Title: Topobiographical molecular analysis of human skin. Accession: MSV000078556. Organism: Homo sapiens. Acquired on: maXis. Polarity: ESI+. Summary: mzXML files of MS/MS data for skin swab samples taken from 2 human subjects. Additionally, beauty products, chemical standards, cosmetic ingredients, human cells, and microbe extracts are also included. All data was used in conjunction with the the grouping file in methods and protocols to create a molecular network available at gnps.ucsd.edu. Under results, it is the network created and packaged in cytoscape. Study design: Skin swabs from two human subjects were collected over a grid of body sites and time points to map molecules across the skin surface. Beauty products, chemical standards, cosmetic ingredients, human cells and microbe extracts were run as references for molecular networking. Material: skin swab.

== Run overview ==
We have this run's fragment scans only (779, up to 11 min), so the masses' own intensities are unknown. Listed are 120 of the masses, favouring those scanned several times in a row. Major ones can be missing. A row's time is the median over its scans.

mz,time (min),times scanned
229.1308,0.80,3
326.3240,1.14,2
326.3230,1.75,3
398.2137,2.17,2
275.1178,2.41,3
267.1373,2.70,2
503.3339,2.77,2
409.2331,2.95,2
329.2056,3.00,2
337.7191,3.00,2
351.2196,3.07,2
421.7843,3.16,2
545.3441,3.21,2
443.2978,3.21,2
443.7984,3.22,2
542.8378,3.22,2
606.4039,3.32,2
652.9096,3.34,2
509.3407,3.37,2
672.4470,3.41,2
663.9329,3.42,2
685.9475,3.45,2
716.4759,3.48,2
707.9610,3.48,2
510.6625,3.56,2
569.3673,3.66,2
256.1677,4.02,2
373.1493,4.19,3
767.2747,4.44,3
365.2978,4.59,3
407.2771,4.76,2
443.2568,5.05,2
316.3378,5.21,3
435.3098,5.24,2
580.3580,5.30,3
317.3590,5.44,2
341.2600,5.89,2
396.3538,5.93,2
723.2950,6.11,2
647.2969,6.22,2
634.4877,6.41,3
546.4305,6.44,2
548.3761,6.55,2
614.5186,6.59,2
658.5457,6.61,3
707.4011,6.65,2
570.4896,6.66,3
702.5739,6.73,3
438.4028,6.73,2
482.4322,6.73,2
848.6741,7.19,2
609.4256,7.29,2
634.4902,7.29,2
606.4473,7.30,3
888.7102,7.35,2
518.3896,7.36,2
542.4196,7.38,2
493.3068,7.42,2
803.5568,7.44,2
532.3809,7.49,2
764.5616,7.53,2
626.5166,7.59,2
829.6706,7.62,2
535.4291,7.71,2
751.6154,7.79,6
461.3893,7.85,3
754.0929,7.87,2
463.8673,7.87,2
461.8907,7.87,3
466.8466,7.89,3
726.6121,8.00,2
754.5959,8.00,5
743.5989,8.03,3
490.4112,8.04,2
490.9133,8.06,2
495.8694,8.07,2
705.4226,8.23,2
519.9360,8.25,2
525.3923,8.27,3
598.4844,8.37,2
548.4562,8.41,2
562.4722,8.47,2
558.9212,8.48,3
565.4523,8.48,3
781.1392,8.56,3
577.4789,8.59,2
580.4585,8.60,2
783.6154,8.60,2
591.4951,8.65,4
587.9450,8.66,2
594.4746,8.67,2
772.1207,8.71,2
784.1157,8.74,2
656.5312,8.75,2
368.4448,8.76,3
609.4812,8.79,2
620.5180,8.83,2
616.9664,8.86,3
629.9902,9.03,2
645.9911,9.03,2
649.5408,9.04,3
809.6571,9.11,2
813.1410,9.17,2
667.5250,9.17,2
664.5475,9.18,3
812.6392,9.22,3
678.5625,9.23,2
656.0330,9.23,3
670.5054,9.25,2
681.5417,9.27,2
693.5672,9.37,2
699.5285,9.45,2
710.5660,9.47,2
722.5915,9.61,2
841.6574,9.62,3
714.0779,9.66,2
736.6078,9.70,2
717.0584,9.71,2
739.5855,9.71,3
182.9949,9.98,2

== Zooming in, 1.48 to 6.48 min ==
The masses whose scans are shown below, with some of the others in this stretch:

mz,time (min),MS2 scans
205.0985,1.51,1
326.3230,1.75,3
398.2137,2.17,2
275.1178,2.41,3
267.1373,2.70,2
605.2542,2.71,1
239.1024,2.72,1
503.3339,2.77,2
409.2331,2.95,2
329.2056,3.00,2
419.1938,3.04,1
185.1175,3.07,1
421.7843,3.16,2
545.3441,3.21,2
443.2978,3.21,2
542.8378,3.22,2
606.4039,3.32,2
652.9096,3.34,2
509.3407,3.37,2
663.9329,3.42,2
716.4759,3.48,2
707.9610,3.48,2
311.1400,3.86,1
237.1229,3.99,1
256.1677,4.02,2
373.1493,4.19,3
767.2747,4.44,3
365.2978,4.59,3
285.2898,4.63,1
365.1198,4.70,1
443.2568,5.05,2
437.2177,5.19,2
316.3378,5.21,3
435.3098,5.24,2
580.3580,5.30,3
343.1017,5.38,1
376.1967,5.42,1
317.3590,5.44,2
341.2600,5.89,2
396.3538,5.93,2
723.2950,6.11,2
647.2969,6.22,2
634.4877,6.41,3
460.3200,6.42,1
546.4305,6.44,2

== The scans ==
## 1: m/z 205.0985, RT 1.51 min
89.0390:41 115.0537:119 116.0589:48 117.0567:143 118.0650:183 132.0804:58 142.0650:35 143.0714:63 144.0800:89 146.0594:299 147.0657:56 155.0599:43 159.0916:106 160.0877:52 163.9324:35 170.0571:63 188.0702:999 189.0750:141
[M+H]+ of C11H12N2O2, probably Tryptophan, NC(Cc1c[nH]c2ccccc12)C(=O)O. Estimated probability 0.81. Class: Indoles and derivatives.
Ranked candidates for C11H12N2O2 [M+H]+: Tryptophan, NC(Cc1c[nH]c2ccccc12)C(=O)O, p=0.81 | not listed, p=0.19
Annotated peaks: m/z 188.0702 C11H10NO2+ (loss of NH3) | m/z 170.0571 C11H8NO+ (loss of H2O + NH3) | m/z 159.0916 C10H11N2+ tryptophan immonium | m/z 155.0599 C10H7N2+ | m/z 146.0594 C9H8NO+ (loss of C2H5NO) | m/z 144.0800 C10H10N+ (loss of CH3NO2) | m/z 132.0804 C9H10N+ (loss of C2H3NO2) | m/z 118.0650 C8H8N+ (loss of C3H5NO2) | m/z 115.0537 C9H7+ (loss of C2H6N2O2) | m/z 89.0390 C7H5+

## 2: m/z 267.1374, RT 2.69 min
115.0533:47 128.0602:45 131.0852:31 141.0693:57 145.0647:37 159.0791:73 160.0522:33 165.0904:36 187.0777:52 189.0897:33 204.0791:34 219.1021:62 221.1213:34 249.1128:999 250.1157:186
Reads as metal adduct ion. Estimated probability 0.64.

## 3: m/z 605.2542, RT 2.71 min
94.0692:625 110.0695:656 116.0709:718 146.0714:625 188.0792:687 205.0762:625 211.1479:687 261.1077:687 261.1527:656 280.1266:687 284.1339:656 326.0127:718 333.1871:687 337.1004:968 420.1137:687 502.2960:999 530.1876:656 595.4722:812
Ion formula probably C29H42NaO12+. Another ion of the same compound would help confirm this.

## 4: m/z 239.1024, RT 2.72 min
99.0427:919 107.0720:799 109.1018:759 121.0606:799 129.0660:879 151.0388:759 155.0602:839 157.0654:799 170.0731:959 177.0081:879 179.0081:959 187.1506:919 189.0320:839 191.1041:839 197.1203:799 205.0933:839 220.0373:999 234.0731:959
Ion formula probably C11H15N2O4+. This scan alone may not settle the call.

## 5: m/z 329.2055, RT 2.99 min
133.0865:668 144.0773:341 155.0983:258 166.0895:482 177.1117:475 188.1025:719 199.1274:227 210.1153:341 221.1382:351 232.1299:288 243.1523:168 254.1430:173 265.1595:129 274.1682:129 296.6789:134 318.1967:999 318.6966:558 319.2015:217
Ion formula probably C16H29N2O5+. This scan alone may not settle the call.

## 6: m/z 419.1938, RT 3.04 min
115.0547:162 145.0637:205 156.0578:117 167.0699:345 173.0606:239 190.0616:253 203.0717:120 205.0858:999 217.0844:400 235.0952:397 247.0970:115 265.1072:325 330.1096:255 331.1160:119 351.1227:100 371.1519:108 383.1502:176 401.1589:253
Reads as metal adduct ion. Estimated probability 0.56.

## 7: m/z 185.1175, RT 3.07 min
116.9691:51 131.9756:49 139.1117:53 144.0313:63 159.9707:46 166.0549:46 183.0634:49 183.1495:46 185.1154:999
Ion formula probably C10H17O3+. This scan alone may not settle the call.

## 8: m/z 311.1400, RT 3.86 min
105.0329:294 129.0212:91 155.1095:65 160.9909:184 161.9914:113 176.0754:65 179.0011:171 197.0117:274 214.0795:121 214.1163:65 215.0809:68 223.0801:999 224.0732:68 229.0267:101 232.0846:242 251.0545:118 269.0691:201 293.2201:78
Ion formula probably C18H19N2O3+.

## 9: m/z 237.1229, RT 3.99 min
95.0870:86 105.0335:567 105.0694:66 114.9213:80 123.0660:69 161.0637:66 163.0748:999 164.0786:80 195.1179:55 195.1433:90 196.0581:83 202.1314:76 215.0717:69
C12H17N2O3+; most likely C12H16N2O3 as [M+H]+. No structure assigned. Estimated probability 0.71.
Annotated peaks: m/z 163.0748 C10H11O2+ (loss of C2H6N2O) | m/z 105.0694 C8H9+ | m/z 105.0335 C7H5O+

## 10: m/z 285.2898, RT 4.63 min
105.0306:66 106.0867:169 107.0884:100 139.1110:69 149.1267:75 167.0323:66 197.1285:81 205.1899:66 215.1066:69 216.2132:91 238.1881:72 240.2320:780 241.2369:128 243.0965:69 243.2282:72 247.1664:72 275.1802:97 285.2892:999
Ion formula probably C17H37N2O+. This scan alone may not settle the call. Estimated probability 0.68.
Ranked candidates for C17H36N2O [M+H]+: N-[2-(dimethylamino)ethyl]tridecanamide, CCCCCCCCCCCCC(=O)NCCN(C)C, p=0.09 | N-[3-(Dimethylamino)propyl]dodecanamide, CCCCCCCCCCCC(=O)NCCCN(C)C, p=0.08 | N-[3-(ethylamino)propyl]dodecanamide, CCCCCCCCCCCC(=O)NCCCNCC, p=0.04 | not listed, p=0.79
Annotated peaks: m/z 285.2892 C17H37N2O+ precursor | m/z 240.2320 C15H30NO+ (loss of C2H7N) | m/z 139.1110 C9H15O+

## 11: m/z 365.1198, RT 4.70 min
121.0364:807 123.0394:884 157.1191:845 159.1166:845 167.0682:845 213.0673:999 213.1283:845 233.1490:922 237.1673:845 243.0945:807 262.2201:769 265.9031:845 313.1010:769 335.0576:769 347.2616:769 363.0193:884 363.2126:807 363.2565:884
Ion formula probably C16H22NaO8+. Another ion of the same compound would help confirm this.

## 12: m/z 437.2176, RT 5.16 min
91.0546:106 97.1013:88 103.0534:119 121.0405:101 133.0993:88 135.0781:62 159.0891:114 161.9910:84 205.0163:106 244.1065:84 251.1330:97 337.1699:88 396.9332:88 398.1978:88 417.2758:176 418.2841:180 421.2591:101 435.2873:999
Ion formula probably C27H30N2NaO2+. Another ion of the same compound would help confirm this.

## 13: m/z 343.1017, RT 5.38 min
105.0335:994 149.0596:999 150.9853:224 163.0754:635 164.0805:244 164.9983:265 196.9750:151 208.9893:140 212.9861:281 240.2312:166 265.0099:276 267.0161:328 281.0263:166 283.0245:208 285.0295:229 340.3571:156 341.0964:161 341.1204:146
Ion formula probably C15H19O9+. The call may need more than this one scan.

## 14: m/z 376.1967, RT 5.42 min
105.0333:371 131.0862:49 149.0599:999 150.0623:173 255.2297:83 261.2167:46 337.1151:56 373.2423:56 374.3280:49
C17H30NO8+; most likely C17H26O8 as [M+NH4]+. No structure assigned. Estimated probability 0.85. Class: Benzene and substituted derivatives.
Ranked candidates for C17H26O8 [M+NH4]+: O=C(OCCOCCOCCOCCOCCOO)c1ccccc1 (in silico), p=0.11 | not listed, p=0.89
Annotated peaks: m/z 149.0599 C9H9O2+ | m/z 131.0862 C10H11+ | m/z 105.0333 C7H5O+

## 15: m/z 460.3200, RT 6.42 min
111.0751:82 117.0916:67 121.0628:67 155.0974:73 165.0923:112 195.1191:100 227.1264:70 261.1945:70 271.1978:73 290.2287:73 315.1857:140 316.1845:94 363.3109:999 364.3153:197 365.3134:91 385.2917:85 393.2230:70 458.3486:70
Ion formula probably C22H47NNaO7+. Another ion of the same compound would help confirm this. Estimated probability 0.61.
Annotated peaks: m/z 363.3109 C20H43O5+ (loss of C2H4NNaO2) | m/z 290.2287 C15H32NO4+ | m/z 117.0916 C6H13O2+

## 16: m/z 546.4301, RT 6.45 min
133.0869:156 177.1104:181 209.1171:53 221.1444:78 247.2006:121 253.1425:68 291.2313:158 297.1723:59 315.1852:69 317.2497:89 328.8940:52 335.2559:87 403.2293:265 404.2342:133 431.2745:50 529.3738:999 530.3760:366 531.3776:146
Ion formula probably C30H60NO7+. This scan alone may not settle the call. Some main peaks are unassigned, so the spectrum may be mixed.

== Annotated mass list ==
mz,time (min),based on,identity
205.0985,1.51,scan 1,"likely Tryptophan, C11H12N2O2 [M+H]+"
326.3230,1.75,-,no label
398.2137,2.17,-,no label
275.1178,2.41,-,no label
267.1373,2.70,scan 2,probably a metal adduct ion
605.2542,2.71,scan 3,tentatively C29H42NaO12+
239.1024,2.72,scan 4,tentatively C11H15N2O4+
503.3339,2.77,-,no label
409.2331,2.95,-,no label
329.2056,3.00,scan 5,tentatively C16H29N2O5+
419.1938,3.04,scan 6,probably a metal adduct ion
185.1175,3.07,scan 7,tentatively C10H17O3+
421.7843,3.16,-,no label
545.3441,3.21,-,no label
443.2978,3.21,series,"probably a PEG-type polymer or detergent, in a series 44.026 Da apart in neutral mass"
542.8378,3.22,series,"probably a PEG-type polymer or detergent, in a series 44.026 Da apart in neutral mass"
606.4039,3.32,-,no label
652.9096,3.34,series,"probably a PEG-type polymer or detergent, in a series 44.026 Da apart in neutral mass"
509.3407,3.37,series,"probably a PEG-type polymer or detergent, in a series 44.026 Da apart in neutral mass"
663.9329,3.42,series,"probably a PEG-type polymer or detergent, in a series 44.026 Da apart in neutral mass"
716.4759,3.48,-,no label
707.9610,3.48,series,"probably a PEG-type polymer or detergent, in a series 44.026 Da apart in neutral mass"
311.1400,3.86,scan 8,tentatively C18H19N2O3+
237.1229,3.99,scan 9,probably C12H16N2O3 [M+H]+
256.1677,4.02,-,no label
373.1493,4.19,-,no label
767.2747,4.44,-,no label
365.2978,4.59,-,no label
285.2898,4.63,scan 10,tentatively C17H37N2O+
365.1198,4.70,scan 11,tentatively C16H22NaO8+
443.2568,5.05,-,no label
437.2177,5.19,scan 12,tentatively C27H30N2NaO2+
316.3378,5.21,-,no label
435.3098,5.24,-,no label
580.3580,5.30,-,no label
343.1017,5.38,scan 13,tentatively C15H19O9+
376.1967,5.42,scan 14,probably C17H26O8 [M+NH4]+
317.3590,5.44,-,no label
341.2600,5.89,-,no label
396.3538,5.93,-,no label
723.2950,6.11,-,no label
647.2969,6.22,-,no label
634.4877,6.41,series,"probably a PEG-type polymer or detergent, in a series 44.026 Da apart in neutral mass"
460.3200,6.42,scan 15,"tentatively C22H47NNaO7+, in a PEG-type series, so probably a contaminant"
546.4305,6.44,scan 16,"tentatively C30H60NO7+ (the spectrum may be mixed), in a PEG-type series, so probably a contaminant"